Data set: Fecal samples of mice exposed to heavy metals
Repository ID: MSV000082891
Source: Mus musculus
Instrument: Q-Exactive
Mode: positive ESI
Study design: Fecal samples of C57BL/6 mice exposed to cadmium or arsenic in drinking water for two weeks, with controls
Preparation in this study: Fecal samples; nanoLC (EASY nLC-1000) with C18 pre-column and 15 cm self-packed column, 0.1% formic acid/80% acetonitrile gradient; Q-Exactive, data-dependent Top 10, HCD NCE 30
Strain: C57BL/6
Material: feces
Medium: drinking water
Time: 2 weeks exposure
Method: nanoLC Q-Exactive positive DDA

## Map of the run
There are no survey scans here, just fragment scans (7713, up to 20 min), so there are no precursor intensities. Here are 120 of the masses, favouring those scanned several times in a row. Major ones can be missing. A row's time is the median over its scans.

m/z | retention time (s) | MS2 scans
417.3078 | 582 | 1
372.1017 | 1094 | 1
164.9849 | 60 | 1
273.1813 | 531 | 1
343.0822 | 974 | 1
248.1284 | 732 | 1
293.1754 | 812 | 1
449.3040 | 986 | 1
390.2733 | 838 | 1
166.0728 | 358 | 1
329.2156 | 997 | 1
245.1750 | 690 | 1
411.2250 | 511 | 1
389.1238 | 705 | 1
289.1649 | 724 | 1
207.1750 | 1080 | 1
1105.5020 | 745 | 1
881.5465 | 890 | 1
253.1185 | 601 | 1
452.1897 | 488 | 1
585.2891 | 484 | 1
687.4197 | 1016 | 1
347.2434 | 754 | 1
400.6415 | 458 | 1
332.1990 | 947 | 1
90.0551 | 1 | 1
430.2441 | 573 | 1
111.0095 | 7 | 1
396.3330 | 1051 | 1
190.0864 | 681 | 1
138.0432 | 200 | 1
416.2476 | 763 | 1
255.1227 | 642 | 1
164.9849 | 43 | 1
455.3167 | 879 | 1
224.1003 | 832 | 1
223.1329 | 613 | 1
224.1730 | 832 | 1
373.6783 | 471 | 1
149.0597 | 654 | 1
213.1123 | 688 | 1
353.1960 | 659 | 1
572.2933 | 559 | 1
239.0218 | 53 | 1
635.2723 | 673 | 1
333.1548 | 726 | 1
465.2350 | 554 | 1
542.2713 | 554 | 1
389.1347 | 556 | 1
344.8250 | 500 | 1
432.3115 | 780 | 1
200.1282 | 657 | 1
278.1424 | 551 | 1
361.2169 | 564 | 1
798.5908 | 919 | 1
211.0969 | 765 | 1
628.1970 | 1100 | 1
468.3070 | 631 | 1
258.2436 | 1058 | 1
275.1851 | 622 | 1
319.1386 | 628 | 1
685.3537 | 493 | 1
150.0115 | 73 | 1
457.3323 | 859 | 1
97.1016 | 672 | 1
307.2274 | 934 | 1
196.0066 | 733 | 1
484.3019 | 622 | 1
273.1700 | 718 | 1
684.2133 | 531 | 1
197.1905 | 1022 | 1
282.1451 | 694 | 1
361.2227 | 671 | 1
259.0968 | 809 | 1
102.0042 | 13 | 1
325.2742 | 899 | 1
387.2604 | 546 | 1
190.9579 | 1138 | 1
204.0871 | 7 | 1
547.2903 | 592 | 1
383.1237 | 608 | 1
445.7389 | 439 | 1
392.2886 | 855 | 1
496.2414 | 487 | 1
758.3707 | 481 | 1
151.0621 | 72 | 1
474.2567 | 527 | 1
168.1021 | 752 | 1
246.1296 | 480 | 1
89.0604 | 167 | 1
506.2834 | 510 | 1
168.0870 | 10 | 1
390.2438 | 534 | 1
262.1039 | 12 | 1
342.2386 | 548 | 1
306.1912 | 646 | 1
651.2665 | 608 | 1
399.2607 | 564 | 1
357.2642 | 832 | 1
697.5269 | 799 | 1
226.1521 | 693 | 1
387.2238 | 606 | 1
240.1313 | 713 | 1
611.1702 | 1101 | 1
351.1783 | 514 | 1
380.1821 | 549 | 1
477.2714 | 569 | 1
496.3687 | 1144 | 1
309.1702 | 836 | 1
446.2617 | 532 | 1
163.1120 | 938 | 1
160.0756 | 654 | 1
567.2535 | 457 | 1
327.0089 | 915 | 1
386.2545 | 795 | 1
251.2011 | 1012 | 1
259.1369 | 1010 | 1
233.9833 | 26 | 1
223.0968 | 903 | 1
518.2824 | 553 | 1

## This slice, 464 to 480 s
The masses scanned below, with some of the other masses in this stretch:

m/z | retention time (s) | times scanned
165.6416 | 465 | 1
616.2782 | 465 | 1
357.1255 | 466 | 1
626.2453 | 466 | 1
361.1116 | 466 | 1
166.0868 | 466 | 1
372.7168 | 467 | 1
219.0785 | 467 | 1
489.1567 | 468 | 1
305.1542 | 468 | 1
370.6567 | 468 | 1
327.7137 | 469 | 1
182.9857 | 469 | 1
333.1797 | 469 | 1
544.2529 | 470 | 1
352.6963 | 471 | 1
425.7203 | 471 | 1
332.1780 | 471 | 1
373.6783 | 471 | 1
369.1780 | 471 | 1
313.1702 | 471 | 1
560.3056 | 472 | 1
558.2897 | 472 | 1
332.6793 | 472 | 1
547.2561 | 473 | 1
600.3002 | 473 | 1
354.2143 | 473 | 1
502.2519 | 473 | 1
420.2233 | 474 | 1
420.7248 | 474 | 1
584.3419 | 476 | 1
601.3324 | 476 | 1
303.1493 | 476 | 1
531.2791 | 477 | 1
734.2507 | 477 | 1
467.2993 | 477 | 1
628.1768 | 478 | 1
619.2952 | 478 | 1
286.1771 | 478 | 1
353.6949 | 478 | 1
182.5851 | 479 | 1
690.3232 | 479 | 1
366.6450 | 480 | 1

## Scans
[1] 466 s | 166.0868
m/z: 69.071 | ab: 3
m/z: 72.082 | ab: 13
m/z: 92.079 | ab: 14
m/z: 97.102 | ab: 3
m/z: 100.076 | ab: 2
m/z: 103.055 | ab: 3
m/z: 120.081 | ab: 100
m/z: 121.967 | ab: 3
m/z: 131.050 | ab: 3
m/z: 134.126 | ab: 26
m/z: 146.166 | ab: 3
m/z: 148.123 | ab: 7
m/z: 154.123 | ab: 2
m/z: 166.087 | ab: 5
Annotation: Composition C9H12NO2+; not identified further. Confidence 1.00.
Fragment ions:
  120.081: C8H10N+ (CH2O2 lost)
  166.087: C9H12NO2+ (precursor)
Possible structures (probability):
  Cinnamic acid, O=C(O)C=Cc1ccccc1 as [M+NH4]+ 0.26
  Phenylalanine, NC(Cc1ccccc1)C(=O)O as [M+H]+ 0.10
  something else 0.64

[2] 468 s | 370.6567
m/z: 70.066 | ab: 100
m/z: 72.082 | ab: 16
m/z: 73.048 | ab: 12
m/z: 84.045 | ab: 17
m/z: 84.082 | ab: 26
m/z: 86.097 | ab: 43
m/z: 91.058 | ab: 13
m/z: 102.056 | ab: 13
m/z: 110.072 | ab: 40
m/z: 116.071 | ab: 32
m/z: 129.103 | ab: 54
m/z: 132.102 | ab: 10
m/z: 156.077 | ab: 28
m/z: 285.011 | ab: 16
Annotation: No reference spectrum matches. Formula: undetermined. Low-mass fragments fit 156.077 C6H10N3O2+, 116.071 C5H10NO2+, 110.072 C5H8N3+, 102.056 C4H8NO2+, 86.097 C5H12N+, 84.082 C5H10N+, 84.045 C4H6NO+, 72.082 C4H10N+, 70.066 C4H8N+.

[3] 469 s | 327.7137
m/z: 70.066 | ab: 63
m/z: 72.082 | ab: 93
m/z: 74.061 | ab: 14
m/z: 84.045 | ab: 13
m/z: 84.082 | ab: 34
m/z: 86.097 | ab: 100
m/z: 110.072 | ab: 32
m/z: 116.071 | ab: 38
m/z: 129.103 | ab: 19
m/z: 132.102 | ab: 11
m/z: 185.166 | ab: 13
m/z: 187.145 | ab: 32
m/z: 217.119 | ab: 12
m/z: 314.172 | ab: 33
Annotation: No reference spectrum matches. Formula: undetermined. Low-mass fragments fit 116.071 C5H10NO2+, 110.072 C5H8N3+, 86.097 C5H12N+, 84.082 C5H10N+, 84.045 C4H6NO+, 74.061 C3H8NO+, 72.082 C4H10N+, 70.066 C4H8N+.

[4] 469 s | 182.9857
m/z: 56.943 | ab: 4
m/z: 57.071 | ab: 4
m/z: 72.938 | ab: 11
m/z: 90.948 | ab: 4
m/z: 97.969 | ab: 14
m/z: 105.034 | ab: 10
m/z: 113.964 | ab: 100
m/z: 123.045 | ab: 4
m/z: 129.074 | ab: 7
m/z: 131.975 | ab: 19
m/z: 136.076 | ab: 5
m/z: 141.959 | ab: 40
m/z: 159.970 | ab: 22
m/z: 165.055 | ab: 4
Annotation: Likely inorganic or metal-containing ion. Confidence 0.80.

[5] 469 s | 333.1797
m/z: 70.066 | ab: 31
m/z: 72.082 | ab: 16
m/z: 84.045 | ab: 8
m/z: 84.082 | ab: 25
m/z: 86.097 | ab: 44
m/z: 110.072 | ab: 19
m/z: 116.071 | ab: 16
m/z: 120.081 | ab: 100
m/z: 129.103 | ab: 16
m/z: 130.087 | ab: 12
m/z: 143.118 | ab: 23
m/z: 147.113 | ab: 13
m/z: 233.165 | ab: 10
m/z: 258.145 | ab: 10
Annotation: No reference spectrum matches. Formula: undetermined. Low-mass fragments fit 147.113 C6H15N2O2+, 120.081 C8H10N+, 116.071 C5H10NO2+, 110.072 C5H8N3+, 86.097 C5H12N+, 84.082 C5H10N+, 84.045 C4H6NO+, 72.082 C4H10N+, 70.066 C4H8N+.

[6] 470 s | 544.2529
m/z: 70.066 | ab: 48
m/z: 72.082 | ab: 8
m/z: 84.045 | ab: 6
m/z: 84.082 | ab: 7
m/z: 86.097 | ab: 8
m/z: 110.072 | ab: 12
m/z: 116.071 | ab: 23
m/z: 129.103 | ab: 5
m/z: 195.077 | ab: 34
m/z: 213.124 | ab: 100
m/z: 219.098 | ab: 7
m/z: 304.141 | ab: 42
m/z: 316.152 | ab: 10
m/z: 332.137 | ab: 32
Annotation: Tentative composition C25H34N7O7+. Confidence 0.69.
Fragment ions:
  70.066: C4H8N+
  72.082: C4H10N+
  84.045: C4H6NO+
  84.082: C5H10N+
  86.097: C5H12N+
  110.072: C5H8N3+
  116.071: C5H10NO2+
  129.103: C6H13N2O+
  195.077: C9H11N2O3+
  213.124: C10H17N2O3+
  219.098: C8H15N2O5+
  316.152: C13H22N3O6+
  332.137: C15H18N5O4+

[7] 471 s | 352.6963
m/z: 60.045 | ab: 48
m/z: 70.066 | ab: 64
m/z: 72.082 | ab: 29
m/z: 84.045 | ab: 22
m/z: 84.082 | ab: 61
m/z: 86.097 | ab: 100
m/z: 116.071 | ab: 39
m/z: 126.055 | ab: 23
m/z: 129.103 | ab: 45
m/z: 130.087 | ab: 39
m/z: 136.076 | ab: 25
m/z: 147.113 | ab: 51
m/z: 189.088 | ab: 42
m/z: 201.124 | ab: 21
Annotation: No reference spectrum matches. Formula: undetermined. Low-mass fragments fit 147.113 C6H15N2O2+, 129.103 C6H13N2O+, 126.055 C6H8NO2+, 116.071 C5H10NO2+, 86.097 C5H12N+, 84.082 C5H10N+, 84.045 C4H6NO+, 72.082 C4H10N+, 70.066 C4H8N+, 60.045 C2H6NO+.

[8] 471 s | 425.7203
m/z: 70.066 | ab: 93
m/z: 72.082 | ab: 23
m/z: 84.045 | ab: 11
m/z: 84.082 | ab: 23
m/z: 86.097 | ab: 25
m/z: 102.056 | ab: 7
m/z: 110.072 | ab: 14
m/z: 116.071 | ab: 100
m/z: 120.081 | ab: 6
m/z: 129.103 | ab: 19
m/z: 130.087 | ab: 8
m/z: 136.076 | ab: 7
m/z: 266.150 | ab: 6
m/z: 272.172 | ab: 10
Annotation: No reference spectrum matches. Formula: undetermined. Low-mass fragments fit 129.103 C6H13N2O+, 120.081 C8H10N+, 116.071 C5H10NO2+, 110.072 C5H8N3+, 102.056 C4H8NO2+, 86.097 C5H12N+, 84.082 C5H10N+, 84.045 C4H6NO+, 72.082 C4H10N+, 70.066 C4H8N+.

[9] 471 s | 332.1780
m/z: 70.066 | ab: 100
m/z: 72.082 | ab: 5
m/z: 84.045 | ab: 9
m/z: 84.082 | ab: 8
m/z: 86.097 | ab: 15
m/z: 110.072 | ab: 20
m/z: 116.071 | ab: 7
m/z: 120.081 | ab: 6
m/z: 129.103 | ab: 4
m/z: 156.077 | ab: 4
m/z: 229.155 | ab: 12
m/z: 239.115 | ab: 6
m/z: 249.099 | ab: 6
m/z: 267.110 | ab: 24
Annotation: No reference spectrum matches. Formula: undetermined. Low-mass fragments fit 120.081 C8H10N+, 116.071 C5H10NO2+, 110.072 C5H8N3+, 86.097 C5H12N+, 84.082 C5H10N+, 84.045 C4H6NO+, 72.082 C4H10N+, 70.066 C4H8N+.

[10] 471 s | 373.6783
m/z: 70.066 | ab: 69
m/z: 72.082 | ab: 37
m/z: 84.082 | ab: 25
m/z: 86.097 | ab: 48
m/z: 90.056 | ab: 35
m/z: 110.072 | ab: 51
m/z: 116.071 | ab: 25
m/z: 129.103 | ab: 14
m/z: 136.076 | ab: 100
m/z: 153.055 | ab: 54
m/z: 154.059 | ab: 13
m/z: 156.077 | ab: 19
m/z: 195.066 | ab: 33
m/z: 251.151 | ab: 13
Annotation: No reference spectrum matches. Formula: undetermined. Low-mass fragments fit 156.077 C6H10N3O2+, 116.071 C5H10NO2+, 110.072 C5H8N3+, 90.056 C3H8NO2+, 86.097 C5H12N+, 84.082 C5H10N+, 72.082 C4H10N+, 70.066 C4H8N+.

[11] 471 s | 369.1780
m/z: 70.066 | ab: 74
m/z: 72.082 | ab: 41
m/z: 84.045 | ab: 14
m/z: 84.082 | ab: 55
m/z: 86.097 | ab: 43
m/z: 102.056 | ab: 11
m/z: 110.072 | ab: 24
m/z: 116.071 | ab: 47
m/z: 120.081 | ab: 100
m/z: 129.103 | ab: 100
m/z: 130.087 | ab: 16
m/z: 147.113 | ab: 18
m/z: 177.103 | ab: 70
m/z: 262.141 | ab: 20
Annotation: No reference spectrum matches. Ranked ion formulas (unconfirmed): C16H25N4O6+ 0.13. Low-mass fragments fit 147.113 C6H15N2O2+, 130.087 C6H12NO2+, 129.103 C6H13N2O+, 120.081 C8H10N+, 116.071 C5H10NO2+, 102.056 C4H8NO2+, 86.097 C5H12N+, 84.082 C5H10N+, 84.045 C4H6NO+, 72.082 C4H10N+, 70.066 C4H8N+.

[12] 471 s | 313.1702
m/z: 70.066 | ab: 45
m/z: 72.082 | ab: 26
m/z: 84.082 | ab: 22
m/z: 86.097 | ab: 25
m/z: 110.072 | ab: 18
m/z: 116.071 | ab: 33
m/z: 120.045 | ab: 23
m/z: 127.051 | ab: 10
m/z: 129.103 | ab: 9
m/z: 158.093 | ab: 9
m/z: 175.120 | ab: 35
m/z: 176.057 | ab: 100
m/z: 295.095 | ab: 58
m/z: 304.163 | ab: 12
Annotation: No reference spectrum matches. Formula: undetermined. Low-mass fragments fit 158.093 C6H12N3O2+, 129.103 C6H13N2O+, 127.051 C5H7N2O2+, 116.071 C5H10NO2+, 110.072 C5H8N3+, 86.097 C5H12N+, 84.082 C5H10N+, 72.082 C4H10N+, 70.066 C4H8N+.

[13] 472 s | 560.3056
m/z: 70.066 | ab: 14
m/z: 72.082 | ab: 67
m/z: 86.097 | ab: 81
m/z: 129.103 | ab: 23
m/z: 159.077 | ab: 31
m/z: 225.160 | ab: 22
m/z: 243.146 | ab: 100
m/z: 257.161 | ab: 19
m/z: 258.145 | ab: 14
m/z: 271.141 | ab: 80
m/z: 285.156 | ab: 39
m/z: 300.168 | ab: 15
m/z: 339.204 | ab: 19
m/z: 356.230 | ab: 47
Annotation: Tentative composition C23H42N7O9+. This spectrum alone may not be enough to confirm it. Confidence 0.63.
Fragment ions:
  70.066: C4H8N+
  72.082: C4H10N+
  86.097: C5H12N+
  129.103: C6H13N2O+
  159.077: C6H11N2O3+
  225.160: C12H21N2O2+
  243.146: C10H19N4O3+
  257.161: C11H21N4O3+
  258.145: C11H20N3O4+

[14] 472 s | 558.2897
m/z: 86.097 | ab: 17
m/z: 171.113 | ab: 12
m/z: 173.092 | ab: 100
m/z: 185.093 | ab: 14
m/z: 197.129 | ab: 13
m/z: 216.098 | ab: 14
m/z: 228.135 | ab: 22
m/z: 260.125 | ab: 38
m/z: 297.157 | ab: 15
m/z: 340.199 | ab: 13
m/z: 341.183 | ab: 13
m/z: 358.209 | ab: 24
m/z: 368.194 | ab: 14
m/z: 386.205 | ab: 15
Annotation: C23H40N7O9+; most likely C23H39N7O9 as [M+H]+. No structure assigned. Confidence 0.98.
Fragment ions:
  86.097: C5H12N+
  171.113: C8H15N2O2+
  173.092: C7H13N2O3+
  185.093: C8H13N2O3+
  197.129: C10H17N2O2+
  216.098: C8H14N3O4+
  228.135: C10H18N3O3+
  260.125: C10H18N3O5+
  386.205: C16H28N5O6+ (C7H12N2O3 lost)

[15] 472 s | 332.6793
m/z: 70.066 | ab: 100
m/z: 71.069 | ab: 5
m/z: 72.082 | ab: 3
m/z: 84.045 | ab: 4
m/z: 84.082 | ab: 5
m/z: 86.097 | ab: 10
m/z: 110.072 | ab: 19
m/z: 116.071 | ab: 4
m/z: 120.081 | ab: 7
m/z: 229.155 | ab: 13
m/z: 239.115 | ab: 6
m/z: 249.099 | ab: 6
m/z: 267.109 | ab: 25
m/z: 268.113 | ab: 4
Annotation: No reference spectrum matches. Formula: undetermined. Low-mass fragments fit 120.081 C8H10N+, 110.072 C5H8N3+, 86.097 C5H12N+, 70.066 C4H8N+.

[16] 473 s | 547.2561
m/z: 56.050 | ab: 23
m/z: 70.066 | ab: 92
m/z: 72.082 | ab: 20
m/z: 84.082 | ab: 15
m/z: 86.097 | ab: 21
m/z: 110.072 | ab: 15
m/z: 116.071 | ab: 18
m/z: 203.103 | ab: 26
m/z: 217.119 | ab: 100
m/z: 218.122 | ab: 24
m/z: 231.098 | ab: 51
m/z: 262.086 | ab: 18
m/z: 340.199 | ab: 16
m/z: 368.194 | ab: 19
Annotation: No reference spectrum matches. Formula: undetermined. Low-mass fragments fit 116.071 C5H10NO2+, 110.072 C5H8N3+, 86.097 C5H12N+, 84.082 C5H10N+, 72.082 C4H10N+, 70.066 C4H8N+, 56.050 C3H6N+.

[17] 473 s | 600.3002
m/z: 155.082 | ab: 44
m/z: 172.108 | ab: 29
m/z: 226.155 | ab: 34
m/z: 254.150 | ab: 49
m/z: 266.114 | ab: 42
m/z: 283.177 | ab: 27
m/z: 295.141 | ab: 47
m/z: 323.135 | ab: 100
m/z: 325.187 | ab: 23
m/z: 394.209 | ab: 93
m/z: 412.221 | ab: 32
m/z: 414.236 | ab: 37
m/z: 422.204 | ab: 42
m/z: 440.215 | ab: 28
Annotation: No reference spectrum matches. Formula: undetermined. Low-mass fragments fit 172.108 C7H14N3O2+.

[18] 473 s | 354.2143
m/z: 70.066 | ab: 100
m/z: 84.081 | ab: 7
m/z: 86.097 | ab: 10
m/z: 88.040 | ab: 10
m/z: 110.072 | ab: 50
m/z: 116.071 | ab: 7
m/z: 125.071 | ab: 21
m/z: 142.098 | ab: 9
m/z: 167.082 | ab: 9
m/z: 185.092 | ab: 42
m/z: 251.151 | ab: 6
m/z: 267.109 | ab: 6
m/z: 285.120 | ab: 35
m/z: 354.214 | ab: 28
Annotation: C16H28N5O4+; most likely C16H27N5O4 as [M+H]+. No structure assigned. Confidence 0.99.
Fragment ions:
  70.066: C4H8N+
  84.081: C5H10N+
  86.097: C5H12N+
  88.040: C3H6NO2+
  110.072: C5H8N3+
  116.071: C5H10NO2+
  125.071: C6H9N2O+
  142.098: C6H12N3O+
  167.082: C8H11N2O2+ (C8H17N3O2 lost)
  185.092: C8H13N2O3+ (C8H15N3O lost)
  251.151: C12H19N4O2+ (C4H9NO2 lost)
  267.109: C11H15N4O4+ (C5H13N lost)
  354.214: C16H28N5O4+ (precursor)

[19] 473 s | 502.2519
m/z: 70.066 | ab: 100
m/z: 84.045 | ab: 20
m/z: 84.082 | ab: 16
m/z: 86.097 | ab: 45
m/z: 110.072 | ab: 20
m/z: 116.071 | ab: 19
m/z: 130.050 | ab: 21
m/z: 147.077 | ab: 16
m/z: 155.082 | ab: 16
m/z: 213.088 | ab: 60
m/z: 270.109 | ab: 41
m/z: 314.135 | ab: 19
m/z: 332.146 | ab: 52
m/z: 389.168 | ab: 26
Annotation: Tentative composition C21H36N5O9+. This spectrum alone may not be enough to confirm it. Confidence 0.60.
Fragment ions:
  70.066: C4H8N+
  84.045: C4H6NO+
  84.082: C5H10N+
  86.097: C5H12N+
  110.072: C5H8N3+
  116.071: C5H10NO2+
  130.050: C5H8NO3+
  147.077: C5H11N2O3+
  155.082: C7H11N2O2+
  213.088: C9H13N2O4+
  270.109: C11H16N3O5+
  314.135: C13H20N3O6+ (C8H16N2O3 lost)
  332.146: C13H22N3O7+ (C8H14N2O2 lost)
  389.168: C15H25N4O8+ (C6H11NO lost)

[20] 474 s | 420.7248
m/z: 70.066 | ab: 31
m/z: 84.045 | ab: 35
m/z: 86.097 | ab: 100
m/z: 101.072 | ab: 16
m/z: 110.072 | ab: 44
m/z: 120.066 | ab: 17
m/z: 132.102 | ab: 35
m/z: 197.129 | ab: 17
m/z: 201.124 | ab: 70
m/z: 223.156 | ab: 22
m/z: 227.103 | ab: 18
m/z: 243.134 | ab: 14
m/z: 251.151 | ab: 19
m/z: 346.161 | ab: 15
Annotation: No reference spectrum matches. Formula: undetermined. Low-mass fragments fit 120.066 C4H10NO3+, 110.072 C5H8N3+, 101.072 C4H9N2O+, 86.097 C5H12N+, 84.045 C4H6NO+, 70.066 C4H8N+.

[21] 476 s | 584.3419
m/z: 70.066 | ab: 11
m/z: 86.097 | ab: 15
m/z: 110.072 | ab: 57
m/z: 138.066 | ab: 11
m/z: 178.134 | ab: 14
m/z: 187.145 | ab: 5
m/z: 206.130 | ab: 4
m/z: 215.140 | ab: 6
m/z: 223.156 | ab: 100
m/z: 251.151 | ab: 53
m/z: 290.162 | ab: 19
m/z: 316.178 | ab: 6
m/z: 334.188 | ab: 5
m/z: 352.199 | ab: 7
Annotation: C26H46N7O8+; most likely C26H45N7O8 as [M+H]+. No structure assigned. Confidence 0.99. Class: Polypeptides.
Fragment ions:
  70.066: C4H8N+
  86.097: C5H12N+
  110.072: C5H8N3+
  138.066: C6H8N3O+
  178.134: C10H16N3+
  187.145: C9H19N2O2+
  206.130: C11H16N3O+
  215.140: C10H19N2O3+

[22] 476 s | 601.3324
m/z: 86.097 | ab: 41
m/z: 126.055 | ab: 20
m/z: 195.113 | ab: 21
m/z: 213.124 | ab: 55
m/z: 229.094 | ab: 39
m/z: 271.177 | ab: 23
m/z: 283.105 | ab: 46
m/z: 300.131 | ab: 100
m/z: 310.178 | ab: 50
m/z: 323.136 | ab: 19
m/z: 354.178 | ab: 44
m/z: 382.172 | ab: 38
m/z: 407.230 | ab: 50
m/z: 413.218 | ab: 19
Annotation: C30H45N6O7+; most likely C30H44N6O7 as [M+H]+. No structure assigned. Confidence 0.94.
Fragment ions:
  86.097: C5H12N+
  126.055: C6H8NO2+
  195.113: C10H15N2O2+
  213.124: C10H17N2O3+
  229.094: C8H13N4O4+
  271.177: C12H23N4O3+
  283.105: C11H15N4O5+
  300.131: C11H18N5O5+
  310.178: C15H24N3O4+
  323.136: C14H19N4O5+
  354.178: C15H24N5O5+
  382.172: C16H24N5O6+
  407.230: C20H31N4O5+ (C10H14N2O2 lost)
Possible structures for C30H44N6O7 [M+H]+ (probability):
  O=C(O)C1CCCN1C(=O)C1CCCN1C(=O)C1CCCN1C(=O)C1CCCN1C(=O)C1CCCN1C(=O)C1CCCN1 0.57
  something else 0.43

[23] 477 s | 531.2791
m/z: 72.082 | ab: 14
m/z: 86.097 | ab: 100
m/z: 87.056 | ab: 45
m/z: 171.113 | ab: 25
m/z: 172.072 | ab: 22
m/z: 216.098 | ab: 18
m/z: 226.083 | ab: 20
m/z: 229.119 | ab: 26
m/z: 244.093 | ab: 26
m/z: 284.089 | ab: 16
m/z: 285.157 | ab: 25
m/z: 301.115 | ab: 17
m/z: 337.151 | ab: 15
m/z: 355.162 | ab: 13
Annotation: C22H39N6O9+; most likely C22H38N6O9 as [M+H]+. No structure assigned. Confidence 0.99.
Fragment ions:
  72.082: C4H10N+
  86.097: C5H12N+
  87.056: C3H7N2O+
  171.113: C8H15N2O2+
  172.072: C6H10N3O3+
  216.098: C8H14N3O4+
  226.083: C9H12N3O4+
  229.119: C10H17N2O4+
  244.093: C9H14N3O5+
  284.089: C11H14N3O6+
  301.115: C11H17N4O6+
  355.162: C15H23N4O6+ (C7H16N2O3 lost)

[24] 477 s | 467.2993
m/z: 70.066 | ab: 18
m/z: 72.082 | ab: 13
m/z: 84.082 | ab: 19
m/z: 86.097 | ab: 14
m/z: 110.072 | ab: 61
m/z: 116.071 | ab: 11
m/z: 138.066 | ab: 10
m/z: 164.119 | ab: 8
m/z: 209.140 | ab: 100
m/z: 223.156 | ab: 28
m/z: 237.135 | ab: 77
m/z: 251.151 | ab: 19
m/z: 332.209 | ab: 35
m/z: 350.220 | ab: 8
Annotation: C22H39N6O5+; most likely C22H38N6O5 as [M+H]+. No structure assigned. Confidence 0.96. Class: Polypeptides.
Fragment ions:
  70.066: C4H8N+
  72.082: C4H10N+
  84.082: C5H10N+
  86.097: C5H12N+
  110.072: C5H8N3+
  116.071: C5H10NO2+
  138.066: C6H8N3O+
  164.119: C9H14N3+
  237.135: C11H17N4O2+
  251.151: C12H19N4O2+
  332.209: C17H26N5O2+ (C5H13NO3 lost)
  350.220: C17H28N5O3+ (C5H11NO2 lost)

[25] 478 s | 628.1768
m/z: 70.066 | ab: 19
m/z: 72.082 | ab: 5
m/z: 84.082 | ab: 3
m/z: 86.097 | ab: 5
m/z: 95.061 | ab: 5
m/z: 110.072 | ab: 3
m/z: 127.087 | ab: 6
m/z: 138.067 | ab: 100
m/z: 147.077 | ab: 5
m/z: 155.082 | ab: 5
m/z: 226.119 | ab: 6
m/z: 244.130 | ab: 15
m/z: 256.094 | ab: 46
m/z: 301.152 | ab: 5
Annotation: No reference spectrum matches. Formula: undetermined. Low-mass fragments fit 138.067 C6H8N3O+, 127.087 C6H11N2O+, 70.066 C4H8N+.

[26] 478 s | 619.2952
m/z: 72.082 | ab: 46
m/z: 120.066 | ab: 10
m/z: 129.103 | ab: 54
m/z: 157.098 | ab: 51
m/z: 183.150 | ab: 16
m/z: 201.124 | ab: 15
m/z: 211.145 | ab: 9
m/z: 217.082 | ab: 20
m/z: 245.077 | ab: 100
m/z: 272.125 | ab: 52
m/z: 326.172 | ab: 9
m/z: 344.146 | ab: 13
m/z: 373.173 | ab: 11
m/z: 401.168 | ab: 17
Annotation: C25H43N6O12+; most likely C25H42N6O12 as [M+H]+. No structure assigned. Confidence 0.95. Class: Carboxylic acids and derivatives.
Fragment ions:
  72.082: C4H10N+
  120.066: C4H10NO3+
  129.103: C6H13N2O+
  157.098: C7H13N2O2+
  183.150: C10H19N2O+
  201.124: C9H17N2O3+
  211.145: C11H19N2O2+
  217.082: C8H13N2O5+
  245.077: C9H13N2O6+
  272.125: C11H18N3O5+
  326.172: C15H24N3O5+
  344.146: C14H22N3O7+

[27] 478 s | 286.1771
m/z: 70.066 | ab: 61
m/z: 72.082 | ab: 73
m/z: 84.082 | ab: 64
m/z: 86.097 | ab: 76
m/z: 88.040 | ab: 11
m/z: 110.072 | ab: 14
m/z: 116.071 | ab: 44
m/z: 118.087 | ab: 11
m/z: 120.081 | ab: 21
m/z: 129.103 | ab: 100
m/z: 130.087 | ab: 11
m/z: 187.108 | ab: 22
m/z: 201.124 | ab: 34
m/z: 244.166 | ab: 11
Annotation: C13H24N3O4+; most likely C13H23N3O4 as [M+H]+. No structure assigned. Confidence 0.97.
Fragment ions:
  70.066: C4H8N+
  72.082: C4H10N+
  84.082: C5H10N+
  86.097: C5H12N+
  88.040: C3H6NO2+ (C10H18N2O2 lost)
  110.072: C5H8N3+ (C8H16O4 lost)
  116.071: C5H10NO2+ (C8H14N2O2 lost)
  118.087: C5H12NO2+ (C8H12N2O2 lost)
  120.081: C8H10N+ (C5H14N2O4 lost)
  129.103: C6H13N2O+ (C7H11NO3 lost)
  130.087: C6H12NO2+ (C7H12N2O2 lost)
  187.108: C8H15N2O3+ (C5H9NO lost)
  201.124: C9H17N2O3+ (C4H7NO lost)
  244.166: C11H22N3O3+ (C2H2O lost)

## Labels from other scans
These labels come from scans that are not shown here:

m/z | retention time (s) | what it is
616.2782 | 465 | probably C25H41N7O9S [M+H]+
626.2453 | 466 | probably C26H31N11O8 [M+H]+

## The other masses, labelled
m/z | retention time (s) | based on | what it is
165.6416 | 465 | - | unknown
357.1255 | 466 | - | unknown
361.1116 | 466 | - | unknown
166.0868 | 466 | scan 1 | C9H12NO2+
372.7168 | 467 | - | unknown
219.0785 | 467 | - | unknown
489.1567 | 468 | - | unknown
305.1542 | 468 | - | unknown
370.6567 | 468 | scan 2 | unknown
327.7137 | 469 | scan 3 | unknown
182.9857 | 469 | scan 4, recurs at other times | probably an inorganic or metal-containing ion (perhaps background, or a peak's tail)
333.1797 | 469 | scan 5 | unknown
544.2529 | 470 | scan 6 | tentatively C25H34N7O7+
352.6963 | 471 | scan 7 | unknown
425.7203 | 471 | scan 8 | unknown
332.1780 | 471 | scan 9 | unknown
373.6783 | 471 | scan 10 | unknown
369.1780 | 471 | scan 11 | unknown
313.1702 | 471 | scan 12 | unknown
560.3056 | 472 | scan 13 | tentatively C23H42N7O9+
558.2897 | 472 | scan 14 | probably C23H39N7O9 [M+H]+
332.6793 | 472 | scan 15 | unknown
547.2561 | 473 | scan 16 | unknown
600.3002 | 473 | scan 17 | unknown
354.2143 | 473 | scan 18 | probably C16H27N5O4 [M+H]+
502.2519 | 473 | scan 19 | tentatively C21H36N5O9+
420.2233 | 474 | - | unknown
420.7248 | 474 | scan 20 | unknown
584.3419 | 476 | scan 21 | probably C26H45N7O8 [M+H]+
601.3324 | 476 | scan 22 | probably C30H44N6O7 [M+H]+
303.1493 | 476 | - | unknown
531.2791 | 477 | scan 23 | probably C22H38N6O9 [M+H]+
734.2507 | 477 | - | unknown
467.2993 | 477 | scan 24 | probably C22H38N6O5 [M+H]+
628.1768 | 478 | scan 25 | unknown
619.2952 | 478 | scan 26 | probably C25H42N6O12 [M+H]+
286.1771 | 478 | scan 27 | probably C13H23N3O4 [M+H]+
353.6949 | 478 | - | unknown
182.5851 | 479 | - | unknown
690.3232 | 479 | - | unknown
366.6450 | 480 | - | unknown